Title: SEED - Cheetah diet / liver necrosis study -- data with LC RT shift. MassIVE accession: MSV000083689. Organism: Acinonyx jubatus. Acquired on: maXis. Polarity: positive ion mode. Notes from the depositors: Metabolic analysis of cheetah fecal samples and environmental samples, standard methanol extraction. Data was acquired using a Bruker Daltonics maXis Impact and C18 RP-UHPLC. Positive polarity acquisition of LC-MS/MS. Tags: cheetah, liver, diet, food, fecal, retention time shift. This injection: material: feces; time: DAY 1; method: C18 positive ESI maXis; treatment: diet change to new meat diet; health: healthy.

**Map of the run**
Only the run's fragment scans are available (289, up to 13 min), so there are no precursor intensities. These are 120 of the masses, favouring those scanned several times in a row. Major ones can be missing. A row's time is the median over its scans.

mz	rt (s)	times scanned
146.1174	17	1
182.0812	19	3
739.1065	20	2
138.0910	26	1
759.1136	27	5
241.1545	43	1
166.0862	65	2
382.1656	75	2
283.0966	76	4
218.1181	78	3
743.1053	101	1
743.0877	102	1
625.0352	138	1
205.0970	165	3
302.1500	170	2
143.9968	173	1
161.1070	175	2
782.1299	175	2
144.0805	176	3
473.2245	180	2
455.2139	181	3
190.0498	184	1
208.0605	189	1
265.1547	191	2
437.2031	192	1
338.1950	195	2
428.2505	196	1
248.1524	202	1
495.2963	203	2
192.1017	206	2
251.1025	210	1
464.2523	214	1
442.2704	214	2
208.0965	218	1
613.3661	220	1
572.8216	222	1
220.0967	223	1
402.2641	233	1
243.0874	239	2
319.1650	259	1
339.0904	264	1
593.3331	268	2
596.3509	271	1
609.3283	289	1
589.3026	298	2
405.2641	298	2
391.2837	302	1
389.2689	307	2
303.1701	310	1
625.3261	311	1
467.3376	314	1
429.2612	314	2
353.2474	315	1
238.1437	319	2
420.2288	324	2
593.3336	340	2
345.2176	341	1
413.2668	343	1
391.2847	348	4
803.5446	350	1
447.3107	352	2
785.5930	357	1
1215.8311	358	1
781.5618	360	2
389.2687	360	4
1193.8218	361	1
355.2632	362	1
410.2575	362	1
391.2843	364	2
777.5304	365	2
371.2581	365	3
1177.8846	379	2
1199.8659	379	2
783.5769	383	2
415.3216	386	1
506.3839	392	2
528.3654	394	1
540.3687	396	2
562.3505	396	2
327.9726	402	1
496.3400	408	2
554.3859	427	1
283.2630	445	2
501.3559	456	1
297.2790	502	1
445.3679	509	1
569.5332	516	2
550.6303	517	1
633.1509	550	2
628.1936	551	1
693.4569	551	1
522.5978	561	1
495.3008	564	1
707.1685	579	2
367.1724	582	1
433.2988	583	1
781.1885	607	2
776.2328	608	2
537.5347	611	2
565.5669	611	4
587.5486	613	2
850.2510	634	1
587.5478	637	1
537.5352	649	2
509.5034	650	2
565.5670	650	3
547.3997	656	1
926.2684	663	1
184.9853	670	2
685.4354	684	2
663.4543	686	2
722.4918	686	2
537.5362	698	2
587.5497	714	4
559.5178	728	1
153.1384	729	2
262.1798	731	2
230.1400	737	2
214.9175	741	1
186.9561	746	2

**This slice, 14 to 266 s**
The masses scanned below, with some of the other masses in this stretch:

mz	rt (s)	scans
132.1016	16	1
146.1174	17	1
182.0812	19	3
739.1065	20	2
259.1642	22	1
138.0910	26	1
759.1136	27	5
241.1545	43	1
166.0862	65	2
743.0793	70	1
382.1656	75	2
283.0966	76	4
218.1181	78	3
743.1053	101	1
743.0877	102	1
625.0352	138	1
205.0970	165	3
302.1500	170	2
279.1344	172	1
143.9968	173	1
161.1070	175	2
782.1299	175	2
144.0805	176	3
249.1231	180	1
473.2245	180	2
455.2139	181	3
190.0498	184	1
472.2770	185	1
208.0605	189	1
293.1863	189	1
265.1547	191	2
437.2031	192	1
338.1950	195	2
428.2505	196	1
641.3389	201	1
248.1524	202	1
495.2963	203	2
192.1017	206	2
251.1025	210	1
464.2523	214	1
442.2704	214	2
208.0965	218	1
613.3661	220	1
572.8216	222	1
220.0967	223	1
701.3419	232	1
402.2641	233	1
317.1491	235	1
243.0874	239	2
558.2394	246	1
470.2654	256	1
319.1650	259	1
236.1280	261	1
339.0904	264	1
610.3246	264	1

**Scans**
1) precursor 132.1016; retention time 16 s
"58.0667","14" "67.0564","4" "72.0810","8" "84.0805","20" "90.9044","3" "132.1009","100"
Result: The ion is C6H14NO2+. Confidence 0.99.
Peaks: 72.0810: C4H10N+; 84.0805: C5H10N+; 132.1009: C6H14NO2+ precursor

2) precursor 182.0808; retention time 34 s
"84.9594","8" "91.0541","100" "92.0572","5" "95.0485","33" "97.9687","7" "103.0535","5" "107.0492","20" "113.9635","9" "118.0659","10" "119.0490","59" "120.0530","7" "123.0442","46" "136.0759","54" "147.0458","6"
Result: [M+H]+, C9H11NO3, c1(CC(N)C(=O)O)ccc(O)cc1, Tyrosine [level 2]. Class: Carboxylic acids and derivatives.
Peaks: 91.0541: C7H7+ benzyl/tropylium; 95.0485: C6H7O+; 107.0492: C7H7O+ hydroxybenzyl; 119.0490: C8H7O+; 123.0442: C7H7O2+; 136.0759: C8H10NO+ tyrosine immonium

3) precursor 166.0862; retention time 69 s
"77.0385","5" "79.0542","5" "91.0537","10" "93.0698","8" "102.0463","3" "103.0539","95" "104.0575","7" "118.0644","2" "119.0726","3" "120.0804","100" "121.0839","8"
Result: [M+H]+ of Phenylalanine (C9H11NO2); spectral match. NC(Cc1ccccc1)C(=O)O Regioisomers cannot be ruled out by MS2. Compound class: Organic acids and derivatives > Carboxylic acids and derivatives.
Peaks: 79.0542: C6H7+; 91.0537: C7H7+ benzyl/tropylium; 93.0698: C7H9+; 103.0539: C8H7+; 120.0804: C8H10N+ phenylalanine immonium

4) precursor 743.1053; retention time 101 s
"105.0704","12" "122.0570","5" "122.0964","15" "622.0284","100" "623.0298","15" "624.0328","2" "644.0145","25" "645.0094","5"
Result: Small ions: 122.0964 C8H12N+, 105.0704 C8H9+.

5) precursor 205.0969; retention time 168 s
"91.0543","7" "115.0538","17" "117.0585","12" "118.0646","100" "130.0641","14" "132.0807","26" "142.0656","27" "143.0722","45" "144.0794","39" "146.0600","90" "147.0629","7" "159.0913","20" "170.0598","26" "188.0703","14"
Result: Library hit: Tryptophan; C11H12N2O2; [M+H]+; c1(CC(N)C(=O)O)c[nH]c2ccccc12. Compound class: Organoheterocyclic compounds / Indoles and derivatives.
Peaks: 91.0543: C7H7+; 115.0538: C9H7+; 118.0646: C8H8N+; 130.0641: C9H8N+ indolylmethyl (quinolinium); 132.0807: C9H10N+; 142.0656: C10H8N+; 143.0722: C10H9N+•; 146.0600: C9H8NO+; 159.0913: C10H11N2+ tryptophan immonium; 170.0598: C11H8NO+; 188.0703: C11H10NO2+

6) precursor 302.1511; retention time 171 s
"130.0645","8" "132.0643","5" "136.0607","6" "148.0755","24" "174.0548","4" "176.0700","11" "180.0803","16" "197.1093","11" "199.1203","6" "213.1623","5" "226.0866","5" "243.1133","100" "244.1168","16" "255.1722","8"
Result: Candidate ion formulas, none certain: C14H25NO4P+, score 0.55. Top candidate: [M+H]+ of C14H24NO4P. Under C14H25NO4P+: assigned product ions: 243.1133 C12H20O3P+, 180.0803 C13H10N+, 148.0755 C9H10NO+, 130.0645 C9H8N+.

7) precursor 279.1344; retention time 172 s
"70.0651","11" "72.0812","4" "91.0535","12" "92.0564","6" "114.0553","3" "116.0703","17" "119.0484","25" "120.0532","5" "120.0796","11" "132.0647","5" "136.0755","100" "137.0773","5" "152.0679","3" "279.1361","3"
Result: C14H18N2O4, [M+H]+: tyrosyl-proline or an isomer (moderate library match). NC(Cc1ccc(O)cc1)C(=O)N1CCCC1C(=O)O. (Organic acids and derivatives > Carboxylic acids and derivatives).
Peaks: 70.0651: C4H8N+; 91.0535: C7H7+; 114.0553: C5H8NO2+; 116.0703: C5H10NO2+; 119.0484: C8H7O+; 136.0755: C8H10NO+; 279.1361: C14H19N2O4+ precursor

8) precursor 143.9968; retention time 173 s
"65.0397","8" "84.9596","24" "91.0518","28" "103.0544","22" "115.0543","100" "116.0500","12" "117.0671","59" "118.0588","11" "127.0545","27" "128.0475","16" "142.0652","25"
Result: Unknown.

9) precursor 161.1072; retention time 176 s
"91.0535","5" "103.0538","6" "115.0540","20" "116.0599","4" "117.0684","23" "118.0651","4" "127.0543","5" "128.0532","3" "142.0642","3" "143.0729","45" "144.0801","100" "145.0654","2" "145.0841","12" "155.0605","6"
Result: Likely Tryptamine, NCCc1c[nH]c2ccccc12 (C10H12N2, [M+H]+). Confidence 0.83. Likely class: Indoles and derivatives.
Peaks: 91.0535: C7H7+; 103.0538: C8H7+; 115.0540: C9H7+; 143.0729: C10H9N+•; 144.0801: C10H10N+
Structure candidates for C10H12N2 [M+H]+, most likely first: Tryptamine, NCCc1c[nH]c2ccccc12 (83%); other (17%)

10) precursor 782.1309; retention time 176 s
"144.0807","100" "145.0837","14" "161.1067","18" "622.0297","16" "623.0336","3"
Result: Small ions: 161.1067 C10H13N2+, 144.0807 C10H10N+.

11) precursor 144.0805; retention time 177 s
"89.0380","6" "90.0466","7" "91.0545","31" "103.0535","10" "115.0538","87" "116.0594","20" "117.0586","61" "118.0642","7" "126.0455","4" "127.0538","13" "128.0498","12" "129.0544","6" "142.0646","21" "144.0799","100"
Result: Appears at about the same time as scan 9, and the two masses fit one molecule, C10H12N2, as [M+H]+ there and [M+H-NH3]+ here. The ion is then C10H10N+.
Peaks: 89.0380: C7H5+; 91.0545: C7H7+; 103.0535: C8H7+; 115.0538: C9H7+; 127.0538: C10H7+; 128.0498: C9H6N+; 144.0799: C10H10N+ precursor

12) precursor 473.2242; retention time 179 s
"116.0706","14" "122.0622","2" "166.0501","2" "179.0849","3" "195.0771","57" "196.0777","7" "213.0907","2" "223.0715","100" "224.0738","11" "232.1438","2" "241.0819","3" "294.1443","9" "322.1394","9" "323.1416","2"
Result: Tentative composition C20H33N4O9+. This ion alone may not settle the call. Confidence 0.68.
Peaks: 116.0706: C5H10NO2+; 195.0771: C9H11N2O3+; 223.0715: C10H11N2O4+; 294.1443: C14H20N3O4+; 322.1394: C15H20N3O5+

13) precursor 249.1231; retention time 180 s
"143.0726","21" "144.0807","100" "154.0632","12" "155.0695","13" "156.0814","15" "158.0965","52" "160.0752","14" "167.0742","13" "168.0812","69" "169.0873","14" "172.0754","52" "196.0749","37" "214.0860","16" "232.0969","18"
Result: Ion C13H17N2O3+, likely [M+H]+ of C13H16N2O3; structure open. Confidence 0.82.
Peaks: 143.0726: C10H9N+•; 144.0807: C10H10N+; 155.0695: C8H11O3+; 156.0814: C11H10N+; 158.0965: C11H12N+; 160.0752: C10H10NO+; 168.0812: C12H10N+; 172.0754: C11H10NO+; 196.0749: C13H10NO+; 214.0860: C13H12NO2+; 232.0969: C13H14NO3+
Structure candidates for C13H16N2O3 [M+H]+, most likely first: 2-amino-3-[2-(2-hydroxyethyl)-1H-indol-3-yl]propanoic acid, NC(Cc1c(CCO)[nH]c2ccccc12)C(=O)O (26%); NC(CC12COCC1Nc1ccccc12)C(=O)O (6%); NC(CC12CCOC1Nc1ccccc12)C(=O)O (4%); NC(CC12OCCC1Nc1ccccc12)C(=O)O (4%); other (60%)

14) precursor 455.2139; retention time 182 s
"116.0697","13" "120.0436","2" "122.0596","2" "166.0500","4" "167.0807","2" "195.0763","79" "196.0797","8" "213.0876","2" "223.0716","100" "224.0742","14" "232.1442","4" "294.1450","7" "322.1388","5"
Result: Small ions: 116.0697 C5H10NO2+. Candidate ion formulas, none certain: C20H31N4O8+, score 0.10.

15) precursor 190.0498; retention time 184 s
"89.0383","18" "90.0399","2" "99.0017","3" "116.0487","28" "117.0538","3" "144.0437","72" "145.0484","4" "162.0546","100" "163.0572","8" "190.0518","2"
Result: Neutral formula C10H7NO3 ([M+H]+); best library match Kynurenic acid, SMILES O=C(O)c1cc(O)c2ccccc2n1. Ambiguous: 1-oxo-1,2-dihydroisoquinoline-3-carboxylic acid (O=C(O)c1cc2ccccc2c(=O)[nH]1) fits too. Class: Organoheterocyclic compounds / Quinolines and derivatives.
Peaks: 89.0383: C7H5+; 116.0487: C8H6N+; 144.0437: C9H6NO+; 162.0546: C9H8NO2+; 190.0518: C10H8NO3+ precursor

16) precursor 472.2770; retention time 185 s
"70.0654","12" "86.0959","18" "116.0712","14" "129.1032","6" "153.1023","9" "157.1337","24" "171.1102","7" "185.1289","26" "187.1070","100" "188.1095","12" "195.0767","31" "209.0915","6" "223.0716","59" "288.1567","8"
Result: Ion C21H38N5O7+, likely [M+H]+ of C21H37N5O7; structure open. Confidence 0.88. Likely class: Polypeptides. This scan alone may not settle the call.
Peaks: 70.0654: C4H8N+; 86.0959: C5H12N+; 116.0712: C5H10NO2+; 153.1023: C8H13N2O+; 157.1337: C8H17N2O+; 185.1289: C9H17N2O2+; 187.1070: C8H15N2O3+; 195.0767: C9H11N2O3+; 209.0915: C10H13N2O3+; 223.0716: C10H11N2O4+

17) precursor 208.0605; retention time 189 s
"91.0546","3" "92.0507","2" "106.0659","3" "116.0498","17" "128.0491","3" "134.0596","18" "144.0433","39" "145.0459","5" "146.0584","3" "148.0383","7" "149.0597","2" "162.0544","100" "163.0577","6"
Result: Ion C10H10NO4+, likely [M+H]+ of C10H9NO4; structure open. Confidence 1.00. Likely class: Indoles and derivatives.
Peaks: 116.0498: C8H6N+; 134.0596: C8H8NO+; 144.0433: C9H6NO+; 148.0383: C8H6NO2+; 162.0544: C9H8NO2+
Structure candidates for C10H9NO4 [M+H]+, most likely first: 2-(7-hydroxy-2-oxo-1,3-dihydroindol-3-yl)acetic acid, O=C(O)CC1C(=O)Nc2c(O)cccc21 (14%); 2-(6-hydroxy-2-oxo-1,3-dihydroindol-3-yl)acetic acid, O=C(O)CC1C(=O)Nc2cc(O)ccc21 (5%); 2-(5-hydroxy-2-oxo-1,3-dihydroindol-3-yl)acetic acid, O=C(O)CC1C(=O)Nc2ccc(O)cc21 (in silico) (3%); other (78%)

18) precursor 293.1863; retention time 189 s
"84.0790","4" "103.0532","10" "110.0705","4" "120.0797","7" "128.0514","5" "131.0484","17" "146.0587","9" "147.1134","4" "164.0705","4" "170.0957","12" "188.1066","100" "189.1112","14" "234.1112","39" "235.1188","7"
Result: Ion C16H25N2O3+, likely [M]+ of C16H25N2O3; structure open. Confidence 0.97. Likely class: Carboxylic acids and derivatives.
Peaks: 103.0532: C8H7+; 120.0797: C8H10N+; 131.0484: C9H7O+; 188.1066: C12H14NO+; 234.1112: C13H16NO3+
Structure candidates for C16H25N2O3 [M]+, most likely first: C[N+](C)(C)CCCC(=O)NC(Cc1ccccc1)C(=O)O (in silico) (22%); other (78%)

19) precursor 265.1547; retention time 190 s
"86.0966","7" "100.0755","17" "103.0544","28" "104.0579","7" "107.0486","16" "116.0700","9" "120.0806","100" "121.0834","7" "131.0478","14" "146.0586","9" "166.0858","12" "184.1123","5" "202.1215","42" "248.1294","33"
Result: Likely 2-(5-aminopentanoylamino)-3-phenylpropanoic acid, NCCCCC(=O)NC(Cc1ccccc1)C(=O)O (C14H20N2O3, [M+H]+). Confidence 0.73. Likely class: Carboxylic acids and derivatives.
Peaks: 86.0966: C5H12N+; 100.0755: C5H10NO+; 103.0544: C8H7+; 107.0486: C7H7O+; 116.0700: C5H10NO2+; 120.0806: C8H10N+ phenylalanine immonium; 166.0858: C9H12NO2+; 184.1123: C13H14N+; 202.1215: C13H16NO+
Structure candidates for C14H20N2O3 [M+H]+, most likely first: 2-(5-aminopentanoylamino)-3-phenylpropanoic acid, NCCCCC(=O)NC(Cc1ccccc1)C(=O)O (73%); other (27%)

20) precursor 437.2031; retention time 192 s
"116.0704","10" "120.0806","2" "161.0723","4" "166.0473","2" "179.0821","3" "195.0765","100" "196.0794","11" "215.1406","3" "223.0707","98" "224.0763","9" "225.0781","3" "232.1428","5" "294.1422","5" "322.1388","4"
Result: Tentative composition C20H29N4O7+. Confidence 0.58.
Peaks: 116.0704: C5H10NO2+; 195.0765: C9H11N2O3+; 223.0707: C10H11N2O4+; 232.1428: C13H18N3O+; 322.1388: C15H20N3O5+

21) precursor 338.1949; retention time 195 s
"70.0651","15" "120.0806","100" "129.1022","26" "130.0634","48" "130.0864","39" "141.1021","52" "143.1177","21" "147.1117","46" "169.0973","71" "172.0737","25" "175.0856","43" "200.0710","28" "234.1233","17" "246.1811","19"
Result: Tentative composition C16H29NNaO5+. This ion alone may not settle the call.

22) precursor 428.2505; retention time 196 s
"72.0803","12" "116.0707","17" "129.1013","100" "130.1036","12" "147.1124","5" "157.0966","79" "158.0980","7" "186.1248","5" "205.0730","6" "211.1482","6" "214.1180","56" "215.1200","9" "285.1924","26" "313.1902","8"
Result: [M+H]+ of C19H33N5O6; a weak lead is CC(C)C(NC(=O)CN)C(=O)NCC(=O)NC(C(=O)N1CCCC1C(=O)O)C(C)C or something close to it. Confidence 0.60. Likely class: Polypeptides.
Peaks: 72.0803: C4H10N+; 116.0707: C5H10NO2+; 129.1013: C6H13N2O+; 147.1124: C6H15N2O2+; 157.0966: C7H13N2O2+; 211.1482: C16H19+; 214.1180: C9H16N3O3+; 285.1924: C13H25N4O3+

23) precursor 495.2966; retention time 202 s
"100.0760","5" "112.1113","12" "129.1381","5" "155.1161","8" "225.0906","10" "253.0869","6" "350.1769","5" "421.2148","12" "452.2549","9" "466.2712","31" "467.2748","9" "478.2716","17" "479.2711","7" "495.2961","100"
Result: Ion C28H39N4O4+, likely [M+H]+ of C28H38N4O4; structure open. Confidence 0.75. Likely class: Macrolactams.
Peaks: 100.0760: C5H10NO+; 112.1113: C7H14N+; 129.1381: C7H17N2+; 225.0906: C15H13O2+; 253.0869: C19H11N+•; 350.1769: C25H22N2+•; 452.2549: C26H34N3O4+; 466.2712: C27H36N3O4+; 478.2716: C28H36N3O4+; 495.2961: C28H39N4O4+ precursor
Structure candidates for C28H38N4O4 [M+H]+, most likely first: O=C1CC2NCCCNCCCCN(CCCN1)C(=O)CCc1ccc(O)c(c1)Oc1ccc2cc1 (in silico) (17%); other (83%)

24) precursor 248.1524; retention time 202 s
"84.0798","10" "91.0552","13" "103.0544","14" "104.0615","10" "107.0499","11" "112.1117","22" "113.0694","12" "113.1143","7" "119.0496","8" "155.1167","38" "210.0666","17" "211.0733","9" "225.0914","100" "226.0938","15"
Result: Small ions: 112.1117 C7H14N+, 84.0798 C5H10N+.

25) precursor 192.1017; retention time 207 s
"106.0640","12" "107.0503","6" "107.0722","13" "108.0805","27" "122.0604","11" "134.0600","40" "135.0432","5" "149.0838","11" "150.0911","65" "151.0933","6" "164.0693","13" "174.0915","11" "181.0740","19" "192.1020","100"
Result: The ion is C11H14NO2+. Confidence 1.00.
Peaks: 106.0640: C7H8N+; 107.0722: C7H9N+•; 108.0805: C7H10N+; 122.0604: C7H8NO+; 134.0600: C8H8NO+; 135.0432: C8H7O2+; 149.0838: C9H11NO+•; 150.0911: C9H12NO+; 174.0915: C11H12NO+; 192.1020: C11H14NO2+ precursor

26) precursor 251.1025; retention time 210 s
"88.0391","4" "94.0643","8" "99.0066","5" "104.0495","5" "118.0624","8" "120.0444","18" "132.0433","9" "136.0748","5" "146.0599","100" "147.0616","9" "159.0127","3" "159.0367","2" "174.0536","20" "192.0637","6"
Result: [M+H]+ of C12H14N2O4; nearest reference CC(=O)NC(CC(=O)c1ccccc1N)C(=O)O, or a close isomer.
Peaks: 88.0391: C3H6NO2+; 94.0643: C6H8N+; 99.0066: C4H3O3+; 104.0495: C7H6N+; 120.0444: C7H6NO+; 132.0433: C8H6NO+; 136.0748: C8H10NO+; 146.0599: C9H8NO+; 174.0536: C10H8NO2+

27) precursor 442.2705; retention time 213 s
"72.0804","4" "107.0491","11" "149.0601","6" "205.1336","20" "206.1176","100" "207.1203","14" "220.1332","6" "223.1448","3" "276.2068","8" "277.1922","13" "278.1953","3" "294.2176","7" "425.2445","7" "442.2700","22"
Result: Ion C25H36N3O4+, likely [M+H]+ of C25H35N3O4; structure open. Confidence 0.88. Likely class: Phenols.
Peaks: 72.0804: C4H10N+; 107.0491: C7H7O+; 149.0601: C9H9O2+; 205.1336: C12H17N2O+; 206.1176: C12H16NO2+; 220.1332: C13H18NO2+; 276.2068: C16H26N3O+; 294.2176: C16H28N3O2+; 425.2445: C25H33N2O4+; 442.2700: C25H36N3O4+ precursor
Structure candidates for C25H35N3O4 [M+H]+, most likely first: NCCCCN(CCCNC(=O)CCc1ccc(O)cc1)C(=O)CCc1ccc(O)cc1 (in silico) (11%); O=C(CCc1ccc(O)cc1)NCCCCNCCCNC(=O)CCc1ccc(O)cc1 (in silico) (5%); other (84%)

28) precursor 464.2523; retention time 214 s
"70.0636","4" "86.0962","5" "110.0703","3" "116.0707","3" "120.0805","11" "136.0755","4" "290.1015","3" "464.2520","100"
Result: Comes out with scan 27, and together they fit one molecule, C25H35N3O4, as [M+H]+ there and [M+Na]+ here. Going by this scan only: Ion C22H34N5O6+, likely [M+H]+ of C22H33N5O6; structure open. This scan alone may not settle the call. Confidence 0.81.
Peaks: 86.0962: C5H12N+; 110.0703: C5H8N3+; 116.0707: C5H10NO2+; 120.0805: C8H10N+; 136.0755: C8H10NO+; 290.1015: C15H16NO5+; 464.2520: C22H34N5O6+ precursor
Structure candidates for C22H33N5O6 [M+H]+, most likely first: CC(C)CC(N)C(=O)NC(CCC(N)=O)C(=O)NCC(=O)NC(Cc1ccccc1)C(=O)O (in silico) (16%); other (84%)

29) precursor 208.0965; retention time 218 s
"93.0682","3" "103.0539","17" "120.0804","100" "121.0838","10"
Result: Putatively N-acetylphenylalanine (C11H13NO3, [M+H]+): CC(=O)NC(Cc1ccccc1)C(=O)O. Compound class: Organic acids and derivatives > Carboxylic acids and derivatives.
Peaks: 103.0539: C8H7+; 120.0804: C8H10N+ phenylalanine immonium

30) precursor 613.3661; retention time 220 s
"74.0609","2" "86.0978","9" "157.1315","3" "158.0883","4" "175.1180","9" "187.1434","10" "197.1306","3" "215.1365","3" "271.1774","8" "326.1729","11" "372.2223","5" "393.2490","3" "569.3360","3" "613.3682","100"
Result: Ion C27H49N8O8+, likely [M+H]+ of C27H48N8O8; structure open. Confidence 0.90. Likely class: Polypeptides.
Peaks: 74.0609: C3H8NO+; 175.1180: C6H15N4O2+; 187.1434: C9H19N2O2+; 372.2223: C16H30N5O5+; 613.3682: C27H49N8O8+ precursor

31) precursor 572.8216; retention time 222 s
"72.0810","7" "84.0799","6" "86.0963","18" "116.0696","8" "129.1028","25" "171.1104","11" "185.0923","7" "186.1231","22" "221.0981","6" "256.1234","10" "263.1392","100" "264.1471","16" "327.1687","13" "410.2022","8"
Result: Small ions: 129.1028 C6H13N2O+, 116.0696 C5H10NO2+, 86.0963 C5H12N+, 84.0799 C5H10N+, 72.0810 C4H10N+. Possible markers: 86.0963 (leucine or isoleucine immonium).

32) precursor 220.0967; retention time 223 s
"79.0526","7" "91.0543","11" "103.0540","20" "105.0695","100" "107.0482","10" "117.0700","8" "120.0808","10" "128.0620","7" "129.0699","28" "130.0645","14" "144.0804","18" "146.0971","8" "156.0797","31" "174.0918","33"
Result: The ion is C12H14NO3+. Confidence 0.99. Likely class: Carboxylic acids and derivatives.
Peaks: 91.0543: C7H7+; 103.0540: C8H7+; 105.0695: C8H9+; 107.0482: C7H7O+; 117.0700: C9H9+; 120.0808: C8H10N+; 129.0699: C10H9+; 130.0645: C9H8N+; 144.0804: C10H10N+; 146.0971: C10H12N+; 156.0797: C11H10N+; 174.0918: C11H12NO+

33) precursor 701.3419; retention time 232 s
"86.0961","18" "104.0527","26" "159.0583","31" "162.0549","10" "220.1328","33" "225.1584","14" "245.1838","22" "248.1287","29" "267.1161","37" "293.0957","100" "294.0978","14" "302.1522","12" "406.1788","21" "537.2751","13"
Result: Small ions: 86.0961 C5H12N+. Possible markers: 86.0961 (leucine or isoleucine immonium).

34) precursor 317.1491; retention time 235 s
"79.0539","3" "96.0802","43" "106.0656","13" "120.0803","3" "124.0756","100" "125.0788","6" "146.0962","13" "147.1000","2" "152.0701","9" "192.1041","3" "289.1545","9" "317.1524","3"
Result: Ion C17H21N2O4+, likely [M+H]+ of C17H20N2O4; structure open. Confidence 0.93. Likely class: Carboxylic acids and derivatives.
Peaks: 96.0802: C6H10N+; 106.0656: C7H8N+; 124.0756: C7H10NO+; 146.0962: C10H12N+; 152.0701: C8H10NO2+; 289.1545: C16H21N2O3+; 317.1524: C17H21N2O4+ precursor

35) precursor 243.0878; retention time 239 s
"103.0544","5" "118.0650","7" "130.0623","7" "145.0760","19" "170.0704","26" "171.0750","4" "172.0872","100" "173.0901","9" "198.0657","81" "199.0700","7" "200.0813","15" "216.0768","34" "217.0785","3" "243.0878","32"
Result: [M+H]+ of lumichrome (C12H10N4O2); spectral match. c1(O)nc(O)nc2nc3cc(C)c(C)cc3nc12 A positional isomer or stereoisomer could give the same spectrum. Compound class: Pteridines and derivatives.
Peaks: 103.0544: C8H7+; 118.0650: C8H8N+; 145.0760: C9H9N2+; 170.0704: C10H8N3+; 172.0872: C10H10N3+; 198.0657: C11H8N3O+; 200.0813: C11H10N3O+; 216.0768: C11H10N3O2+; 243.0878: C12H11N4O2+ precursor

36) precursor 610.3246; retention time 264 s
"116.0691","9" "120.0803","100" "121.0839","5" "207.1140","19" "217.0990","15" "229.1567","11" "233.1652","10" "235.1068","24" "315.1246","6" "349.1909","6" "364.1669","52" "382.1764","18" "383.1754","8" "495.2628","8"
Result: Ion C32H44N5O7+, likely [M+H]+ of C32H43N5O7; structure open. Confidence 0.99. Likely class: Polypeptides.
Peaks: 120.0803: C8H10N+; 229.1567: C14H19N3+•; 233.1652: C14H21N2O+; 235.1068: C12H15N2O3+; 349.1909: C22H25N2O2+; 382.1764: C21H24N3O4+
Structure candidates for C32H43N5O7 [M+H]+, most likely first: CC(C)CC(NC(=O)C(Cc1ccccc1)NC(=O)C(CO)NC(=O)C(N)Cc1ccccc1)C(=O)N1CCCC1C(=O)O (in silico) (14%); CCC(C)C(NC(=O)C(Cc1ccccc1)NC(=O)C(CO)NC(=O)C(N)Cc1ccccc1)C(=O)N1CCCC1C(=O)O (in silico) (10%); other (76%)

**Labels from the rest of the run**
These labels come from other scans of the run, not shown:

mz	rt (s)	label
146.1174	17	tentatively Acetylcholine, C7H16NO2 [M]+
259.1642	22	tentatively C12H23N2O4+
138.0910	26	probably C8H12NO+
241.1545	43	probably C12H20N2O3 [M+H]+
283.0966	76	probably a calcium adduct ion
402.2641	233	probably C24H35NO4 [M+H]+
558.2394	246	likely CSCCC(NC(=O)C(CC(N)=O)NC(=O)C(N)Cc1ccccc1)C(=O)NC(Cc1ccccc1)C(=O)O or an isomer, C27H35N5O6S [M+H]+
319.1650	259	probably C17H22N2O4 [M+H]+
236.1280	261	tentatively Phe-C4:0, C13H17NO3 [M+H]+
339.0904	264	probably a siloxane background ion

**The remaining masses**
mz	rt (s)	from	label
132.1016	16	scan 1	C6H14NO2+
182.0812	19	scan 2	putatively Tyrosine, C9H11NO3 [M+H]+
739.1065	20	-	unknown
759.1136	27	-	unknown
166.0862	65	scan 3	putatively Phenylalanine, C9H11NO2 [M+H]+
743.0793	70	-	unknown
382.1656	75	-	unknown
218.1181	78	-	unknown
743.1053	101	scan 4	unknown
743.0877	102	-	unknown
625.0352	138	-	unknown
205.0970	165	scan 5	putatively Tryptophan, C11H12N2O2 [M+H]+
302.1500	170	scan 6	unknown
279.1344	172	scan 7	tentatively tyrosyl-proline or an isomer, C14H18N2O4 [M+H]+
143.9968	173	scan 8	unknown
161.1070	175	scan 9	likely Tryptamine, C10H12N2 [M+H]+
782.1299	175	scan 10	unknown
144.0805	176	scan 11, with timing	probably [M+H-NH3]+ of the molecule that gives 161.1070 (likely Tryptamine)
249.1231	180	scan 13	probably C13H16N2O3 [M+H]+
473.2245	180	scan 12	tentatively C20H33N4O9+
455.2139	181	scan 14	unknown
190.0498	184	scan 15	putatively Kynurenic acid or an isomer, C10H7NO3 [M+H]+
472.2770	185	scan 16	probably C21H37N5O7 [M+H]+
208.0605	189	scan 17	probably C10H9NO4 [M+H]+
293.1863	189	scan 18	probably C16H25N2O3 [M]+
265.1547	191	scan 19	likely 2-(5-aminopentanoylamino)-3-phenylpropanoic acid, C14H20N2O3 [M+H]+
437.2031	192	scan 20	tentatively C20H29N4O7+
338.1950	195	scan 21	tentatively C16H29NNaO5+
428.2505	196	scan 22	tentatively CC(C)C(NC(=O)CN)C(=O)NCC(=O)NC(C(=O)N1CCCC1C(=O)O)C(C)C or an isomer, C19H33N5O6 [M+H]+
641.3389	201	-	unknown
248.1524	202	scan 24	unknown
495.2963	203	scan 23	probably C28H38N4O4 [M+H]+
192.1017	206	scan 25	C11H14NO2+
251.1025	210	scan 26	tentatively CC(=O)NC(CC(=O)c1ccccc1N)C(=O)O or an isomer, C12H14N2O4 [M+H]+
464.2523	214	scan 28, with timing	probably C22H33N5O6 [M+H]+, though it may just be [M+Na]+ of the molecule that gives 442.2704 (C25H35N3O4)
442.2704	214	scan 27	probably C25H35N3O4 [M+H]+
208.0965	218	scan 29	putatively N-acetylphenylalanine, C11H13NO3 [M+H]+
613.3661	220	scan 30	probably C27H48N8O8 [M+H]+
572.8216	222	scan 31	unknown
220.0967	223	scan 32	C12H14NO3+
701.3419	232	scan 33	unknown
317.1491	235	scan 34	probably C17H20N2O4 [M+H]+
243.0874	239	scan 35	putatively lumichrome, C12H10N4O2 [M+H]+
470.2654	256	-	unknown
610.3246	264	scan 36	probably C32H43N5O7 [M+H]+

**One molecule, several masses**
- At 175 s, 2 masses probably come from one molecule, likely Tryptamine (C10H12N2): 161.1070 [M+H]+ and 144.0805 [M+H-NH3]+.